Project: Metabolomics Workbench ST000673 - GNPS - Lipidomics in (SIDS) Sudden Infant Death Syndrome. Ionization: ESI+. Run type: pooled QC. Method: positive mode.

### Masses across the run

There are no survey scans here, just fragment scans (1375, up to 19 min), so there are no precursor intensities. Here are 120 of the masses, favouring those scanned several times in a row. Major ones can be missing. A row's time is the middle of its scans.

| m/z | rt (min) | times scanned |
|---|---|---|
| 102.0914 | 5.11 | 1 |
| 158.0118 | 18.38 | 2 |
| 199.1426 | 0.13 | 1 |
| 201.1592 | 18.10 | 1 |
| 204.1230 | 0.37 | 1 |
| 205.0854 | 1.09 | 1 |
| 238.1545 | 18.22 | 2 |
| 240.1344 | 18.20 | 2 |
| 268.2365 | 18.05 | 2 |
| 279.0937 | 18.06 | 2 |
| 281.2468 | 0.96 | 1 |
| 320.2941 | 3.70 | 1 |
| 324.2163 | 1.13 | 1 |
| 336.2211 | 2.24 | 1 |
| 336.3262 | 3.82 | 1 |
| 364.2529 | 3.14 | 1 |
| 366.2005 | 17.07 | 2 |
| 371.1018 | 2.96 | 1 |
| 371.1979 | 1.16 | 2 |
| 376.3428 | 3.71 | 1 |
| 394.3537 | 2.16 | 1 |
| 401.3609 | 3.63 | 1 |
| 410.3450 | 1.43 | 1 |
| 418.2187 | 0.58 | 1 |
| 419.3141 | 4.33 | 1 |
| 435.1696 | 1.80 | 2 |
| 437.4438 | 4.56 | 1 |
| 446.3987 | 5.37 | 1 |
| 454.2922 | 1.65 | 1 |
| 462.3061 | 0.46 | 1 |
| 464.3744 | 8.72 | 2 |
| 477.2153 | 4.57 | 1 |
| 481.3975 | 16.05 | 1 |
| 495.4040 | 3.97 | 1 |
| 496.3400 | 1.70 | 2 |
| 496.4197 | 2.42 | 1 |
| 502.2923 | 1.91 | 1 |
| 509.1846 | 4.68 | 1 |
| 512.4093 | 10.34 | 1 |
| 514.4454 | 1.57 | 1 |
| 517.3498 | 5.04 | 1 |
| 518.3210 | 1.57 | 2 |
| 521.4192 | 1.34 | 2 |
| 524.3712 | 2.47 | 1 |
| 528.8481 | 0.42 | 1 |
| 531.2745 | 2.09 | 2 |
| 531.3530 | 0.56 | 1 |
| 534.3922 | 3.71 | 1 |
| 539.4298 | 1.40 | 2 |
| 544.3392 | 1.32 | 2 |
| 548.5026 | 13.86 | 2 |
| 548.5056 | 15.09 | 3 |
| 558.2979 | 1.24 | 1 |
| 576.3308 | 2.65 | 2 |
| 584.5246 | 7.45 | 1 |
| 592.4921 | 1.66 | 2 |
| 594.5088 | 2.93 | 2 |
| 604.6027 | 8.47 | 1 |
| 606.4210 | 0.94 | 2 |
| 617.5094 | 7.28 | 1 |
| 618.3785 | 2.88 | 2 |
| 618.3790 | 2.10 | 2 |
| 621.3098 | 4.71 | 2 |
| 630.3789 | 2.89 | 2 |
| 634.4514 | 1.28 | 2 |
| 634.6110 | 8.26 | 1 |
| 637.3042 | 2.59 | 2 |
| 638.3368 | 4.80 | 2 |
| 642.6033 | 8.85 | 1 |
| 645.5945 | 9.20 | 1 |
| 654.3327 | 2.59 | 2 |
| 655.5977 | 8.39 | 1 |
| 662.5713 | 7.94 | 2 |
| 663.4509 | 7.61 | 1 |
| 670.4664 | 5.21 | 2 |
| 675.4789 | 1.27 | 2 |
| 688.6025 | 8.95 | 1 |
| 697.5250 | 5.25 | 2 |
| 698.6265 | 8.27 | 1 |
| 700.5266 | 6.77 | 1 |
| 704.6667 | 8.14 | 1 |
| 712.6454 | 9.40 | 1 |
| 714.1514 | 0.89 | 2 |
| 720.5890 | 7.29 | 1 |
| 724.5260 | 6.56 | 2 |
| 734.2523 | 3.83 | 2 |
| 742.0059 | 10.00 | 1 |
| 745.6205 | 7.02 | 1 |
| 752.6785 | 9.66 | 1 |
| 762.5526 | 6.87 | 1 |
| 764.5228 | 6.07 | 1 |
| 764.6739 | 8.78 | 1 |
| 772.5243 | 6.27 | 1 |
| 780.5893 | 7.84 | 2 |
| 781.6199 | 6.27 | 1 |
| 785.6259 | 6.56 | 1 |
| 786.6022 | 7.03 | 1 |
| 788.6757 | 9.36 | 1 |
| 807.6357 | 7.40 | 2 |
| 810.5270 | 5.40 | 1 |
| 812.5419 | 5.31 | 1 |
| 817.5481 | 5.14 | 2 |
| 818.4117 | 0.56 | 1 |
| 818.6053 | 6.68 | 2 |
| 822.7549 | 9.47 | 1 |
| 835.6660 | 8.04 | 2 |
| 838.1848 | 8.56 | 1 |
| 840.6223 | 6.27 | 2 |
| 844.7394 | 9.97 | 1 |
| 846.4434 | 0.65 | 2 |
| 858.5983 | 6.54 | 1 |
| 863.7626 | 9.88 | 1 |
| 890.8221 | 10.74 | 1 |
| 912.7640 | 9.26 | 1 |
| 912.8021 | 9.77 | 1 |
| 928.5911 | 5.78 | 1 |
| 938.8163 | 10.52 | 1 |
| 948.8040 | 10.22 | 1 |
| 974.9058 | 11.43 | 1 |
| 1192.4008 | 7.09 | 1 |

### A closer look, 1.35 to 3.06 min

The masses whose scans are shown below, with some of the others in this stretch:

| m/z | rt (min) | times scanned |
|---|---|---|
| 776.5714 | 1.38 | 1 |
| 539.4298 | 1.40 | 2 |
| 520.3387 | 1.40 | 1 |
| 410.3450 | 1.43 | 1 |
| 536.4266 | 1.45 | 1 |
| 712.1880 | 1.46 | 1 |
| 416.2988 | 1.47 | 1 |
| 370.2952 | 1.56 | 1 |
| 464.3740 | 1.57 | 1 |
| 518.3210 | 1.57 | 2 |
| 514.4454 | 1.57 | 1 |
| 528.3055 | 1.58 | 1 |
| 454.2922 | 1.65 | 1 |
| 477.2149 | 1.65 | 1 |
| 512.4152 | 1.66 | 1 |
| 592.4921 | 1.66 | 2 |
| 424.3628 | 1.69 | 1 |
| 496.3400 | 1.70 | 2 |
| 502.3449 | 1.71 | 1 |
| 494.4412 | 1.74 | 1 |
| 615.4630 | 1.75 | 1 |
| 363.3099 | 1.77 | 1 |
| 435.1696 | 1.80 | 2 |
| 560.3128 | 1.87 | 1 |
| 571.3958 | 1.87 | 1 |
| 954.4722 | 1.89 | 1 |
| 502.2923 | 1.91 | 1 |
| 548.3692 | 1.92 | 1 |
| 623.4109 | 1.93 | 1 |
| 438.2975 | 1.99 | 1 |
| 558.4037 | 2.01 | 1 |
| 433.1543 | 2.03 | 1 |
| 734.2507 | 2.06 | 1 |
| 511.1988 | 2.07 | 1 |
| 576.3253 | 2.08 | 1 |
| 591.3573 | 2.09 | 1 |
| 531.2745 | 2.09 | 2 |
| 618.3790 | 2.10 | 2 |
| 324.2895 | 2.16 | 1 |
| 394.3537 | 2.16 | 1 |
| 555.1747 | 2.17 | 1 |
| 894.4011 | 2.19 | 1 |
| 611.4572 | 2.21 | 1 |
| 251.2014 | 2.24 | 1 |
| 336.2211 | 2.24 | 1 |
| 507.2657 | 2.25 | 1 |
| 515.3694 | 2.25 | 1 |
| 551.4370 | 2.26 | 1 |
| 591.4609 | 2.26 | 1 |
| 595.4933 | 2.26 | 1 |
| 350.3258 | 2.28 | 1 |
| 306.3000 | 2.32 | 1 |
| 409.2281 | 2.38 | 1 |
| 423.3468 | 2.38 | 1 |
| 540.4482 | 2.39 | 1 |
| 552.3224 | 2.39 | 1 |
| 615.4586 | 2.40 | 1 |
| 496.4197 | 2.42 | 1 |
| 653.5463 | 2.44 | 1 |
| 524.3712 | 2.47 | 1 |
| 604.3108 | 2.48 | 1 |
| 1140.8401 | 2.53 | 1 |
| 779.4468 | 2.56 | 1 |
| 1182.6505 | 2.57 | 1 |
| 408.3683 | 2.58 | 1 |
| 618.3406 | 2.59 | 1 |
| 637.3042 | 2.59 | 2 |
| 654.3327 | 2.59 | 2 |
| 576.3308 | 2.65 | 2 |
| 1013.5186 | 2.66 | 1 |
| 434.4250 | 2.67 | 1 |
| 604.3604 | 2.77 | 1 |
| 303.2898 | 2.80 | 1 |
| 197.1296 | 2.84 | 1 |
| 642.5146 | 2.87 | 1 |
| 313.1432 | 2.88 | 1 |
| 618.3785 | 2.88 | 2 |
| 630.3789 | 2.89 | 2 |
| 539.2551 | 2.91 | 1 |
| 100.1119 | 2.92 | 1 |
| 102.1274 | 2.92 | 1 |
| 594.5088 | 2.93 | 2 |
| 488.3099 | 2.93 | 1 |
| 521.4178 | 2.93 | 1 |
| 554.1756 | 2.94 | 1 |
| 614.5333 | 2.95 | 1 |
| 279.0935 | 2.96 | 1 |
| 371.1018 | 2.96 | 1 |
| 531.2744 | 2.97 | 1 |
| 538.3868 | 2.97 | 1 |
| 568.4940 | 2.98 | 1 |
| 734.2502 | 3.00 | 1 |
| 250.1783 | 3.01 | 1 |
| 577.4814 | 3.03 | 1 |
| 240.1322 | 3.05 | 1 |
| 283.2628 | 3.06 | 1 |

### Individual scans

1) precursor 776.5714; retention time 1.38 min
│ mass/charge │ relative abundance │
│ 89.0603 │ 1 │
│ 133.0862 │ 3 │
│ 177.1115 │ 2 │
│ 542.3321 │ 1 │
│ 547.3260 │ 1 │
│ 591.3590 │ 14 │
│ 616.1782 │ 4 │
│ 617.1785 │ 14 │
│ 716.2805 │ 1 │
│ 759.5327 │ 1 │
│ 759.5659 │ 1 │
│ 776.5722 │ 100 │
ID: Small ions: 133.0862 C6H13O3+, 89.0603 C4H9O2+. Often a marker: 133.0862 (polyethylene glycol unit); isomers are possible.

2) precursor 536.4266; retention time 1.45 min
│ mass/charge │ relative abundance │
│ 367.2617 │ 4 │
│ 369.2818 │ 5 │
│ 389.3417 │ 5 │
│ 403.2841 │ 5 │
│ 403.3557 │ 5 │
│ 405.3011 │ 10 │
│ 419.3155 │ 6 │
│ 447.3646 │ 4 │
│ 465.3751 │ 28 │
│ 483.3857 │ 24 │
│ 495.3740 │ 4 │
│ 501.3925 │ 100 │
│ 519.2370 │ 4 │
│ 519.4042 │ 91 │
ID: Ion C32H58NO5+, likely [M+NH4]+ of C32H54O5; structure open.
Annotated peaks: 389.3417 C26H45O2+ | 403.3557 C27H47O2+ | 405.3011 C25H41O4+ | 419.3155 C26H43O4+ | 447.3646 C32H47O+ | 465.3751 C32H49O2+ | 483.3857 C32H51O3+ (2 H2O + NH3 lost) | 501.3925 C32H53O4+ (H2O + NH3 lost) | 519.4042 C32H55O5+ (NH3 lost)

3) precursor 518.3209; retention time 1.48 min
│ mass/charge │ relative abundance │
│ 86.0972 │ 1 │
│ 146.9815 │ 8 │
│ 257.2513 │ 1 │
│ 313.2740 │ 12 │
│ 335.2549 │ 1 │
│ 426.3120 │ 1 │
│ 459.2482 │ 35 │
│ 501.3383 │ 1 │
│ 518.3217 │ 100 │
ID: Tentatively the lipid LPC 16:0 (C24H50NO7P, [M+Na]+).
Annotated peaks: 146.9815 C2H5NaO4P+ | 313.2740 C19H37O3+ | 459.2482 C21H41NaO7P+ (C3H9N lost) | 518.3217 C24H50NNaO7P+ (precursor)

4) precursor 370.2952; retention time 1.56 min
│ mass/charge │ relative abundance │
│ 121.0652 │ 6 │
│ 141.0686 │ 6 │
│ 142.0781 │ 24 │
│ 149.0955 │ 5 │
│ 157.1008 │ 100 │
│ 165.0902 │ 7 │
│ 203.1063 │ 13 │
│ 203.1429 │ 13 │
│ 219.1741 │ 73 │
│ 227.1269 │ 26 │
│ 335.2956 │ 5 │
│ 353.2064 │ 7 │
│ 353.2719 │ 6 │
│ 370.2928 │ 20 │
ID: Tentative formulas, best first: C21H40NO4+ 0.87. The first would be C21H36O4 as [M+NH4]+. Assuming C21H40NO4+: fragments: 227.1269 C12H19O4+, 203.1429 C14H19O+, 203.1063 C13H15O2+, 165.0902 C10H13O2+, 157.1008 C12H13+, 149.0955 C10H13O+, 121.0652 C8H9O+.

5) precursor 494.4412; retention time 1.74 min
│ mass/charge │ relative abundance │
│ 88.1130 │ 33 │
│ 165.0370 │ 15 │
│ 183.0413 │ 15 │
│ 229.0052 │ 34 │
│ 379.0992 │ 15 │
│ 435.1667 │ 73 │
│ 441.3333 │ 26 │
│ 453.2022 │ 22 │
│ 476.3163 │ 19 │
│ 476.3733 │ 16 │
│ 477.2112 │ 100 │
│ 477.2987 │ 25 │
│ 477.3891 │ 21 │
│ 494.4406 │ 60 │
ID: Small ions: 88.1130 C5H14N+.

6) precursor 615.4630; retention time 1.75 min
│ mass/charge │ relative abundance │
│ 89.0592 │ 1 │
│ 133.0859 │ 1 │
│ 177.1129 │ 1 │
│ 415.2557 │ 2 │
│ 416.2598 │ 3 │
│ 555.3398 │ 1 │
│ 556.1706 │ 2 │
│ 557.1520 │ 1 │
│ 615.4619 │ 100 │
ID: Ion formula probably C36H64NaO6+. This ion alone may not settle the call.

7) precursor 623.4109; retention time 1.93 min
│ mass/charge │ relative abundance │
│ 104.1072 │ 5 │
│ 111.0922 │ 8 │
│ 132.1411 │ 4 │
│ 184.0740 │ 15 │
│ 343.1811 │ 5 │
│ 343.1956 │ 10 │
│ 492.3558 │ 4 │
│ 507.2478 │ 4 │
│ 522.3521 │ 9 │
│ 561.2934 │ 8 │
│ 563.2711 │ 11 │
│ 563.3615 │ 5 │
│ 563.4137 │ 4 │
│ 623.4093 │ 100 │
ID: Small ions: 111.0922 C6H11N2+, 104.1072 C5H14NO+. Often a marker: 104.1072 (choline); isomers are possible.

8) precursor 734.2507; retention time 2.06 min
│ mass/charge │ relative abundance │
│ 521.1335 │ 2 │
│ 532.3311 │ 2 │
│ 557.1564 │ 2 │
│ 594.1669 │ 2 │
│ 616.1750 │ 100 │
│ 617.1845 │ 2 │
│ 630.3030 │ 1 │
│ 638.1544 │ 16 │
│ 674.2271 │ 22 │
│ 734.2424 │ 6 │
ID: Tentative formulas, best first: C31H44NO19+ 0.68. Assuming C31H44NO19+: assigned product ions: 674.2271 C29H40NO17+, 638.1544 C24H32NO19+, 616.1750 C22H34NO19+. Mass differences fit C2H4O2 to 674.2271.

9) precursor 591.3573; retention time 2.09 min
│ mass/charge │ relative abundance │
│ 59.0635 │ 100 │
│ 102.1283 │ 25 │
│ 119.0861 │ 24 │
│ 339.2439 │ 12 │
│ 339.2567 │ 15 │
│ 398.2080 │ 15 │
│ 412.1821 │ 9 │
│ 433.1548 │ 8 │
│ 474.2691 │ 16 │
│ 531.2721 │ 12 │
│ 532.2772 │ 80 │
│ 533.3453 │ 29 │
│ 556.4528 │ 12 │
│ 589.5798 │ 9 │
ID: Small ions: 119.0861 C9H11+, 102.1283 C6H16N+.

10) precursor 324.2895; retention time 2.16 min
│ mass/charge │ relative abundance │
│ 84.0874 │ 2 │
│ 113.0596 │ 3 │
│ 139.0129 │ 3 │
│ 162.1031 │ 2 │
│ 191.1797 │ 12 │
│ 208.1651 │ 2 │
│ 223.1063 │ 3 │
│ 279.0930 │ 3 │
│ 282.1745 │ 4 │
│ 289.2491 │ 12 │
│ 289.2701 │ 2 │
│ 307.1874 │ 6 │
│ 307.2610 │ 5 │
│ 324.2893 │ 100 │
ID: The ion is C20H38NO2+.

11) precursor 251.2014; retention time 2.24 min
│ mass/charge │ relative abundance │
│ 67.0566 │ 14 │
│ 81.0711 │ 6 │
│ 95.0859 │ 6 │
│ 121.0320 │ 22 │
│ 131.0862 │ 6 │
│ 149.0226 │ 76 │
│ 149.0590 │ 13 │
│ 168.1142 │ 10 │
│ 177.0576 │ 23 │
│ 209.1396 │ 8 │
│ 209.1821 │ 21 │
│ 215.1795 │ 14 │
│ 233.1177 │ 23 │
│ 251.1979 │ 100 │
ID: Mass differences fit 2 H2O to 215.1795. Small ions: 95.0859 C7H11+.

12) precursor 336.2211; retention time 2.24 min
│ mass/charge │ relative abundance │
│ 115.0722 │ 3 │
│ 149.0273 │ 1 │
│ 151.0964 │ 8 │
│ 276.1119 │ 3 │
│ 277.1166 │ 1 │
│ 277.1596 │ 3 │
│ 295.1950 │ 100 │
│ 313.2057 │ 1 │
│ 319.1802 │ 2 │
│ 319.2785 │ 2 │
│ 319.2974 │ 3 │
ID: Tentative formulas, best first: C16H34NO4S+ 0.44.

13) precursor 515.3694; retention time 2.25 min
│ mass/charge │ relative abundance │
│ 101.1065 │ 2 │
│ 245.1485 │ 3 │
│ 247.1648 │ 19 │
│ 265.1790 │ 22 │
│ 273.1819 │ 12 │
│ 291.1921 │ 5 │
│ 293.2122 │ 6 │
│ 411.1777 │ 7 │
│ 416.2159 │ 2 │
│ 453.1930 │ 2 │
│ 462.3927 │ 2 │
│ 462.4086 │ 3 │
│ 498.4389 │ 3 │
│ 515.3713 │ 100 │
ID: Tentative formulas, best first: C27H51N2O7+ 0.19. Small ions: 101.1065 C5H13N2+.

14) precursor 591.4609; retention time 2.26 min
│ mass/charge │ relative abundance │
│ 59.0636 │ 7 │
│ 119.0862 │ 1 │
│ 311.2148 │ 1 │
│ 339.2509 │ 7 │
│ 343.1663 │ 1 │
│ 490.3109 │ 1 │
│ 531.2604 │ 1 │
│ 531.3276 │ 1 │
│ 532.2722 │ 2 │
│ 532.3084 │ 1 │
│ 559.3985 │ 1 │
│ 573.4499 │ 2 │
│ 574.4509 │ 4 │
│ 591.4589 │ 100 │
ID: Ion formula probably C34H64NaO6+. This ion alone may not settle the call.

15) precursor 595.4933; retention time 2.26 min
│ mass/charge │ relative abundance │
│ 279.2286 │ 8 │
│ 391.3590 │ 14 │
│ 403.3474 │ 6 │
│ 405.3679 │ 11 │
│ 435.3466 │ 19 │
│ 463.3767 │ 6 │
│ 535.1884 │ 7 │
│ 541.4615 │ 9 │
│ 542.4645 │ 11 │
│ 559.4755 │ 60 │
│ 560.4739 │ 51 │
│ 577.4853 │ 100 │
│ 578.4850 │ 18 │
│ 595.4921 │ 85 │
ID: Ion C36H67O6+, likely [M+H]+ of C36H66O6; structure open.
Annotated peaks: 391.3590 C26H47O2+ | 435.3466 C27H47O4+ | 463.3767 C29H51O4+ | 541.4615 C36H61O3+ (3 H2O lost) | 559.4755 C36H63O4+ (2 H2O lost) | 577.4853 C36H65O5+ (H2O lost) | 595.4921 C36H67O6+ (precursor)

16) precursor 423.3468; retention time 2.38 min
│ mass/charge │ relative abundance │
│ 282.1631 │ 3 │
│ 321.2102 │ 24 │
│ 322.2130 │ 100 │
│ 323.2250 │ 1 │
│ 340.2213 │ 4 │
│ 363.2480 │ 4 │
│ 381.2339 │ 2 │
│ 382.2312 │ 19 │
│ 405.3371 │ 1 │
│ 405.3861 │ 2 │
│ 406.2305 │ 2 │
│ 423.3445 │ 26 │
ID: Tentative formulas, best first: C26H47O4+ 0.65. The first would be C26H46O4 as [M+H]+.

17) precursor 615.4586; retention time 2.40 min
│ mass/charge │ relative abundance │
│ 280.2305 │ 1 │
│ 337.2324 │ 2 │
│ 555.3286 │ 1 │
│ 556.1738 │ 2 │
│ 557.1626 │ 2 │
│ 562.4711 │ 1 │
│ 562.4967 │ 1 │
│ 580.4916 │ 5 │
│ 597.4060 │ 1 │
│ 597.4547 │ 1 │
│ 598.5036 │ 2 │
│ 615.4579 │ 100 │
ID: Ion formula probably C36H64NaO6+. This ion alone may not settle the call.

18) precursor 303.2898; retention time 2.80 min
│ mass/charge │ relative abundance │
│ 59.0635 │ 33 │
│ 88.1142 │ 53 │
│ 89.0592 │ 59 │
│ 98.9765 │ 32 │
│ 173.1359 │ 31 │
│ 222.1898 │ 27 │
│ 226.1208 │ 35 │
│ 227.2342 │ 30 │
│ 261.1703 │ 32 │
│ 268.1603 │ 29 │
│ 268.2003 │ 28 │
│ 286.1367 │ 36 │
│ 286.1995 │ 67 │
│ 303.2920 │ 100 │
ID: Small ions: 89.0592 C4H9O2+. Often a marker: 89.0592 (polyethylene glycol unit); isomers are possible.

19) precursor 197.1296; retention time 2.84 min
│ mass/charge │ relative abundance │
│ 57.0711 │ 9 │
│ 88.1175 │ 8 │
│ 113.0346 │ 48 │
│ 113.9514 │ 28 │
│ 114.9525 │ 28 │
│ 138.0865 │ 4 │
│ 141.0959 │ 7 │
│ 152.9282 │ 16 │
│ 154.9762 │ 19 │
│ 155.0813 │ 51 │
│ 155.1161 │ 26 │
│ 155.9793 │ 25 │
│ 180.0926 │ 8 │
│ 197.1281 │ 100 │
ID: Ion formula probably C10H17N2O2+. This scan alone may not settle the call.

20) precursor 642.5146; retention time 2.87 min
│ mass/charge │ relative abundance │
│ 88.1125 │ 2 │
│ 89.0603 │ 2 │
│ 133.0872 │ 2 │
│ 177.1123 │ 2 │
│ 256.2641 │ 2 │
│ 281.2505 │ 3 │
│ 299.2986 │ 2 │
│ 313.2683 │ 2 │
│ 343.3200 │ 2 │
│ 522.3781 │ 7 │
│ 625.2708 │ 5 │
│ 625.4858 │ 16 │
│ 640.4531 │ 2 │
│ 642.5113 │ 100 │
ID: Ion formula probably C33H72NO10+. The call may need more than this one scan.
Annotated peaks: 89.0603 C4H9O2+ | 177.1123 C8H17O4+ | 256.2641 C16H34NO+ | 343.3200 C21H43O3+ | 625.4858 C33H69O10+ (NH3 lost) | 642.5113 C33H72NO10+ (precursor)
Chance of each structure for C33H68O10 [M+NH4]+: CCCCCCCCCCCCCCCOCCOCCOCCOCCOCCOCCOCCOCCOCCO (25%) | other (75%)

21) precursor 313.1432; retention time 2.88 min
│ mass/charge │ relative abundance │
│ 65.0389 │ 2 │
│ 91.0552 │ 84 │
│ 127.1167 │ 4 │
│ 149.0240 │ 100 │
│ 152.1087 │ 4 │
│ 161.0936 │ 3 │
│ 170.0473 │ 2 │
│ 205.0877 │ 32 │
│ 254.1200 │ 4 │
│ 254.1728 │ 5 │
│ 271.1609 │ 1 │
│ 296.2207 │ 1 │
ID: Likely Benzyl butyl phthalate, CCCCOC(=O)c1ccccc1C(=O)OCc1ccccc1 or a close isomer (C19H20O4, [M+H]+).
Annotated peaks: 91.0552 C7H7+ | 149.0240 C8H5O3+
Chance of each structure for C19H20O4 [M+H]+: Benzyl butyl phthalate, CCCCOC(=O)c1ccccc1C(=O)OCc1ccccc1 (45%) | other (55%)

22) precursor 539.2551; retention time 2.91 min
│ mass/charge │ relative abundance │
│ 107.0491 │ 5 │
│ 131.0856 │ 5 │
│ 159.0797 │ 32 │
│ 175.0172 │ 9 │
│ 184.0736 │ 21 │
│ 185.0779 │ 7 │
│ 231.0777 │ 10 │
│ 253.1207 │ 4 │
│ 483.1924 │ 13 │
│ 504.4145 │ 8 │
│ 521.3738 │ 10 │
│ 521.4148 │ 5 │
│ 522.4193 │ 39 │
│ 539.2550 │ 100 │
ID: Mass differences fit C4H8 to 483.1924. Small ions: 131.0856 C10H11+.

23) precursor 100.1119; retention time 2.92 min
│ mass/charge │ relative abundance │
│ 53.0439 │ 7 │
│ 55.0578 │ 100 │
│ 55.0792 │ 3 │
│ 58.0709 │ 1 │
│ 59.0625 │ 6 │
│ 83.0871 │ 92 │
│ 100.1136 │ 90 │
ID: The ion is C6H14N+. This scan alone may not settle the call.

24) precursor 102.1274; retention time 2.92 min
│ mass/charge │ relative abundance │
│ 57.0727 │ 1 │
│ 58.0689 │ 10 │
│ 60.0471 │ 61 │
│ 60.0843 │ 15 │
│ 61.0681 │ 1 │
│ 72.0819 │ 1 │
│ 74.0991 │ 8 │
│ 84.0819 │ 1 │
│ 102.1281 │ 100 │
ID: Ion formula probably C6H16N+.

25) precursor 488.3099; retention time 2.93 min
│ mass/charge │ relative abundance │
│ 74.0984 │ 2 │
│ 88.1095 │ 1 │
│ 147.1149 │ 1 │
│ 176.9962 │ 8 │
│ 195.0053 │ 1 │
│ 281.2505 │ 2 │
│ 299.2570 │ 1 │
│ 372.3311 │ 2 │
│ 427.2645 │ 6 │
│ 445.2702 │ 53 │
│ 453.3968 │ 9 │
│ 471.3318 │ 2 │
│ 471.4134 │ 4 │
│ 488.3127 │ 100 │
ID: Tentatively the lipid LPE O-18:1 (C23H48NO6P, [M+Na]+).
Annotated peaks: 445.2702 C21H43NaO6P+ (C2H5N lost) | 488.3127 C23H48NNaO6P+ (precursor)

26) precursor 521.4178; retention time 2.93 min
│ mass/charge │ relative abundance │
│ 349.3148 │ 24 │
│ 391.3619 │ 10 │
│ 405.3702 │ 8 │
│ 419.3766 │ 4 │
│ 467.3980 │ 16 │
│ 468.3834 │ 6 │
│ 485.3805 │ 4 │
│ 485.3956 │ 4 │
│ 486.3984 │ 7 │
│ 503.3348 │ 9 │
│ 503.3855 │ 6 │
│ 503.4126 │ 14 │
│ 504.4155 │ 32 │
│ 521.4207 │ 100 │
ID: Ion formula probably C32H57O5+. This scan alone may not settle the call.

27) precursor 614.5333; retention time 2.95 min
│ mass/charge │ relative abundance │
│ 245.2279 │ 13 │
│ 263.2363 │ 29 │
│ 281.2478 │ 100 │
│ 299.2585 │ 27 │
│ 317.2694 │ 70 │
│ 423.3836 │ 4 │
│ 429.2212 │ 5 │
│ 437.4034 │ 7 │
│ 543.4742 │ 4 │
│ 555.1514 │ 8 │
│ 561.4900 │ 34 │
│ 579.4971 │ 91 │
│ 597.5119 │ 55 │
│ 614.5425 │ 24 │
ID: Ion C36H72NO6+, likely [M+NH4]+ of C36H68O6; structure open.
Annotated peaks: 245.2279 C18H29+ | 263.2363 C18H31O+ | 281.2478 C18H33O2+ | 299.2585 C18H35O3+ | 317.2694 C18H37O4+ | 423.3836 C27H51O3+ | 561.4900 C36H65O4+ (2 H2O + NH3 lost) | 579.4971 C36H67O5+ (H2O + NH3 lost) | 597.5119 C36H69O6+ (NH3 lost) | 614.5425 C36H72NO6+ (precursor)

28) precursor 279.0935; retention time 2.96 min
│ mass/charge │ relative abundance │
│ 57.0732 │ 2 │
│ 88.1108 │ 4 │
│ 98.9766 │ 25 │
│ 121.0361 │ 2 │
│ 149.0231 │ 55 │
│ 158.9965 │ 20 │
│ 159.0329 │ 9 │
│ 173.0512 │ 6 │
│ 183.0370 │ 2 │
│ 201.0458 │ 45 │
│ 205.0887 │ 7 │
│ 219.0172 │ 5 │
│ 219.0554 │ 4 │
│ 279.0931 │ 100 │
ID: The ion is C18H16OP+.

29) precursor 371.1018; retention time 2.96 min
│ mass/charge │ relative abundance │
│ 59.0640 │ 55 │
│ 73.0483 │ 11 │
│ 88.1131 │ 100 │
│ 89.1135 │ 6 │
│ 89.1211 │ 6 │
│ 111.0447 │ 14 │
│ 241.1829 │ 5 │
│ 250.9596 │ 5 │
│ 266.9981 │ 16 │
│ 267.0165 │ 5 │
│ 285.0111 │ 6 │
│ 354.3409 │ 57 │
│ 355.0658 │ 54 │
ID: Likely siloxane background ion. This scan alone may not settle the call.

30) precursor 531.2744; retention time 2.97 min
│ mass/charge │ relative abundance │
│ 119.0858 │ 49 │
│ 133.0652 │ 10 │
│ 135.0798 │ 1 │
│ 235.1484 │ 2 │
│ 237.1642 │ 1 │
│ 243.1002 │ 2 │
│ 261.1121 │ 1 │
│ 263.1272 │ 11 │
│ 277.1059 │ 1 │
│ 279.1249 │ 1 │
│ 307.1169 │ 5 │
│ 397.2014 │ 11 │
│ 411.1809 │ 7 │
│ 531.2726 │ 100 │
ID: Ion formula probably C33H39O6+. This ion alone may not settle the call.
Annotated peaks: 119.0858 C9H11+ | 133.0652 C9H9O+ | 235.1484 C18H19+ | 263.1272 C15H19O4+ | 307.1169 C16H19O6+ | 397.2014 C24H29O5+ | 411.1809 C24H27O6+ | 531.2726 C33H39O6+ (precursor)

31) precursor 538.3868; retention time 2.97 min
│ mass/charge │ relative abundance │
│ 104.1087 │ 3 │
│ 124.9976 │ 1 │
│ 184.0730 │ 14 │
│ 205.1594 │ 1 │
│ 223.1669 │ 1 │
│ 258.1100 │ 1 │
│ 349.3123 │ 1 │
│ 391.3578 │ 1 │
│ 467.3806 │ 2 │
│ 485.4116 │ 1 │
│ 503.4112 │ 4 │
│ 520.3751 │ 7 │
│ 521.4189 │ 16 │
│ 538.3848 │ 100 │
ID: Ion formula probably C27H57NO7P+. The call may need more than this one scan.

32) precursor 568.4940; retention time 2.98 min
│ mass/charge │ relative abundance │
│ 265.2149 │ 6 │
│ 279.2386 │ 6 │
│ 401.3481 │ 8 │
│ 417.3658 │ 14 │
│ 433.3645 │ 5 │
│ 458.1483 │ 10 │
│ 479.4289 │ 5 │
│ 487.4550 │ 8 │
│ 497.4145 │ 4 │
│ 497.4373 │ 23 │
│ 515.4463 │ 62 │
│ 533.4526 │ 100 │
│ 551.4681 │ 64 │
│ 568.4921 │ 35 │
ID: Ion formula probably C34H66NO5+. The call may need more than this one scan.
Annotated peaks: 265.2149 C17H29O2+ | 497.4373 C34H57O2+ | 515.4463 C34H59O3+ (2 H2O + NH3 lost) | 551.4681 C34H63O5+ (NH3 lost) | 568.4921 C34H66NO5+ (precursor)

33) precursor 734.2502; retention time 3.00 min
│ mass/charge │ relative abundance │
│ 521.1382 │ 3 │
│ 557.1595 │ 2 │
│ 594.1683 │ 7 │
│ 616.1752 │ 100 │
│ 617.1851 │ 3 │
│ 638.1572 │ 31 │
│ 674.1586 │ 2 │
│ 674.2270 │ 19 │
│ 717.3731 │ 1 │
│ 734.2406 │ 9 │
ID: Tentative formulas, best first: C31H44NO19+ 0.47. Mass differences fit C2H4O2 to 674.2270.

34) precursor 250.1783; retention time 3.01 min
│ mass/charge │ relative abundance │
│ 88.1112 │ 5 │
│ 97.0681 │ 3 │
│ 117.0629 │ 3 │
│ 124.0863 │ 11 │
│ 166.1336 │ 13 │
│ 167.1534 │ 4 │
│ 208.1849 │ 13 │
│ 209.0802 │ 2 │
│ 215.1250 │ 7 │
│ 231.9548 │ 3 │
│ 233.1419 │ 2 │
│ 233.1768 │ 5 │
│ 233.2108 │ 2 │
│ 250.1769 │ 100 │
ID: The ion is C13H25NNaO2+. This ion alone may not settle the call.

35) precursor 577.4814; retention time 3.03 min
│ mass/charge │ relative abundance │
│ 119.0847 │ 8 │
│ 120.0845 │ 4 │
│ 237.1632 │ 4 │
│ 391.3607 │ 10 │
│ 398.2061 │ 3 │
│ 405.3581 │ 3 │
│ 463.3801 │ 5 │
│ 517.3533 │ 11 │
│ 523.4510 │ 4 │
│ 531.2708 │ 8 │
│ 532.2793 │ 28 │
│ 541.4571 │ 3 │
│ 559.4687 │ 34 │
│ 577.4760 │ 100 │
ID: Mass differences fit H2O to 559.4687, 3 H2O to 523.4510. Small ions: 119.0847 C9H11+.

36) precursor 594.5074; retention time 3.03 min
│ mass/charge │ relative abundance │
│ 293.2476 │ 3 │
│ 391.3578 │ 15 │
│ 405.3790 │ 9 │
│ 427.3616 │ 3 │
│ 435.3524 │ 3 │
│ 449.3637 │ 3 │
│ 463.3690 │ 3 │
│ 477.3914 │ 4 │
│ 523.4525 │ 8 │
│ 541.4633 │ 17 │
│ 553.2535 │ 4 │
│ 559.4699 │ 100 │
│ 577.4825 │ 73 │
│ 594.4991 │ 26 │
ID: Ion C36H68NO5+, likely [M+NH4]+ of C36H64O5; structure open.
Annotated peaks: 391.3578 C26H47O2+ | 523.4525 C36H59O2+ | 541.4633 C36H61O3+ (2 H2O + NH3 lost) | 559.4699 C36H63O4+ (H2O + NH3 lost) | 577.4825 C36H65O5+ (NH3 lost)

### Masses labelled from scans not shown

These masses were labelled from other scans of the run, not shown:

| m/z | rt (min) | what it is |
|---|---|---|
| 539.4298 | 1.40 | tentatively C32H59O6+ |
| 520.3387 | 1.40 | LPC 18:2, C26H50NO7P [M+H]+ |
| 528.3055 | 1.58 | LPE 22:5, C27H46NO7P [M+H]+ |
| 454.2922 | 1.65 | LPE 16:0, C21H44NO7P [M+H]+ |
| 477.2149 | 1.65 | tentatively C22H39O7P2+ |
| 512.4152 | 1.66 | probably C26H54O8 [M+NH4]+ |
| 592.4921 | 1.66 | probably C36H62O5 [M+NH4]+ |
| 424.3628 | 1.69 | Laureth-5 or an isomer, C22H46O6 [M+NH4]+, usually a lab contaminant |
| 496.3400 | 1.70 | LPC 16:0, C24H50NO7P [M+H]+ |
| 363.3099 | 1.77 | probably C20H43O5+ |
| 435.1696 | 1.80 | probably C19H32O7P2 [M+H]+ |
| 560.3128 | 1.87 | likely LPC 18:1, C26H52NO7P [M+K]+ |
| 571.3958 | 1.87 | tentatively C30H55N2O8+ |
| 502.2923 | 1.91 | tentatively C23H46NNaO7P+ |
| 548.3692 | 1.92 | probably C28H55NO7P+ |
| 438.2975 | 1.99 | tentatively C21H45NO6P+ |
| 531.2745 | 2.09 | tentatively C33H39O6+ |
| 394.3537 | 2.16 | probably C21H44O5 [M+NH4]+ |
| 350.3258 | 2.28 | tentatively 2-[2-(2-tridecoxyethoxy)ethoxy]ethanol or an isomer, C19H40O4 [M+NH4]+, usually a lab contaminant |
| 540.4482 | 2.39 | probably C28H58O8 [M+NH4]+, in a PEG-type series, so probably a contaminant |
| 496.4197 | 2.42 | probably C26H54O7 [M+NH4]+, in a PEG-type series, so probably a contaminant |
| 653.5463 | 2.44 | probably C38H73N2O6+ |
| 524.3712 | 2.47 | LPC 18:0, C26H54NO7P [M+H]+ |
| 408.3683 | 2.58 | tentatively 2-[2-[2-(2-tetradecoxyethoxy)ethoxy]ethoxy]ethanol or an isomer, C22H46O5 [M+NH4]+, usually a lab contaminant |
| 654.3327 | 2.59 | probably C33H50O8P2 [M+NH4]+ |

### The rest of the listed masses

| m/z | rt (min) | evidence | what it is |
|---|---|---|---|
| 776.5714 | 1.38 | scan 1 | unassigned |
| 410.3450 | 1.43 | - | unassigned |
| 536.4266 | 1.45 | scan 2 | probably C32H54O5 [M+NH4]+ |
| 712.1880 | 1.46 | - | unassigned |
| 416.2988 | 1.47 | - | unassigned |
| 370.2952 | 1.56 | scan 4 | unassigned |
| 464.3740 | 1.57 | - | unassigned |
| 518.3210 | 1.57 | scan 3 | tentatively LPC 16:0, C24H50NO7P [M+Na]+ |
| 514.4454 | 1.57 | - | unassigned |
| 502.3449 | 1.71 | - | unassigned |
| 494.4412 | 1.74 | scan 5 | unassigned |
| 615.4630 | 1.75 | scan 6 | tentatively C36H64NaO6+ |
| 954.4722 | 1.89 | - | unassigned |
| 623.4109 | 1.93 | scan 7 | unassigned |
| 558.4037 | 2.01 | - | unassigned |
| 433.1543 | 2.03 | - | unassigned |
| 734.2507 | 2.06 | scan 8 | unassigned |
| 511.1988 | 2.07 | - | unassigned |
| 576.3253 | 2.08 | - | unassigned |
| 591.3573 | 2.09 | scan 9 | unassigned |
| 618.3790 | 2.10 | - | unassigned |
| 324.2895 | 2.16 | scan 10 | probably C20H38NO2+ |
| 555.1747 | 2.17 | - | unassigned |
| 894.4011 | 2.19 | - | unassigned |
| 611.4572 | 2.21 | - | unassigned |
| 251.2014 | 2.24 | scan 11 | unassigned |
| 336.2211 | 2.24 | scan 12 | unassigned |
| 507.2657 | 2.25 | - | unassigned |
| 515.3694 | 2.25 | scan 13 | unassigned |
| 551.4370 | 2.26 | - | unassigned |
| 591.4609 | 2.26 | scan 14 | tentatively C34H64NaO6+ |
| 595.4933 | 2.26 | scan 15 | probably C36H66O6 [M+H]+ |
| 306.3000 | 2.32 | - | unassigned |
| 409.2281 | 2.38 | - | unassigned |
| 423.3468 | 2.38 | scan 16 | unassigned |
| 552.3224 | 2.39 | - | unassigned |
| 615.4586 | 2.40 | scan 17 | tentatively C36H64NaO6+ |
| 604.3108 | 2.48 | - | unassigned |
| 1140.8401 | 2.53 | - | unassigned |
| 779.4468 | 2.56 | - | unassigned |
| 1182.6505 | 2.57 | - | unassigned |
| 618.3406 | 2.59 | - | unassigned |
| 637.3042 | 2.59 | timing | probably [M+H]+ of the molecule that gives 654.3327 (C33H50O8P2) |
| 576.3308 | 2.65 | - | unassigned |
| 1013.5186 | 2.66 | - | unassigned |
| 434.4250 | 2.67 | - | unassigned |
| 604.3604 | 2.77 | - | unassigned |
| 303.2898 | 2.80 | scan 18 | unassigned |
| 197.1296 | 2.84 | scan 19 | tentatively C10H17N2O2+ |
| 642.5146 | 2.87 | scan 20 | tentatively C33H72NO10+ |
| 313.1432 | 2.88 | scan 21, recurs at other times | likely Benzyl butyl phthalate or an isomer, C19H20O4 [M+H]+, usually a lab contaminant (perhaps background, or a peak's tail) |
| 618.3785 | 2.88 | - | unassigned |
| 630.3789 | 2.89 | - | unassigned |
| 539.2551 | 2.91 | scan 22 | unassigned |
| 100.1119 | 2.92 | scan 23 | probably C6H14N+ |
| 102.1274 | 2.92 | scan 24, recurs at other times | tentatively C6H16N+ (perhaps background, or a peak's tail) |
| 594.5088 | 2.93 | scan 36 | probably C36H64O5 [M+NH4]+ |
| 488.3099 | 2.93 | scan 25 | tentatively LPE O-18:1, C23H48NO6P [M+Na]+ |
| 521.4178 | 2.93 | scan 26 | tentatively C32H57O5+ |
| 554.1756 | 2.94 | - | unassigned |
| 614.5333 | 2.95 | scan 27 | probably C36H68O6 [M+NH4]+ |
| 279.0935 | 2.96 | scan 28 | probably C18H16OP+ |
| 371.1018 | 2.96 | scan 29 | probably a siloxane background ion |
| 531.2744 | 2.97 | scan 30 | tentatively C33H39O6+ |
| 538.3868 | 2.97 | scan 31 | tentatively C27H57NO7P+ |
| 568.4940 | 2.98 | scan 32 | tentatively C34H66NO5+ |
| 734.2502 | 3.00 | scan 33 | unassigned |
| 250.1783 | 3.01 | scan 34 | probably C13H25NNaO2+ |
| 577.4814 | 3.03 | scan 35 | unassigned |
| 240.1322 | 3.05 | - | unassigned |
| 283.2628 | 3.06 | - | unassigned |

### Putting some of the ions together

- At 2.59 min, 2 masses probably come from one molecule, C33H50O8P2: 654.3327 [M+NH4]+ and 637.3042 [M+H]+.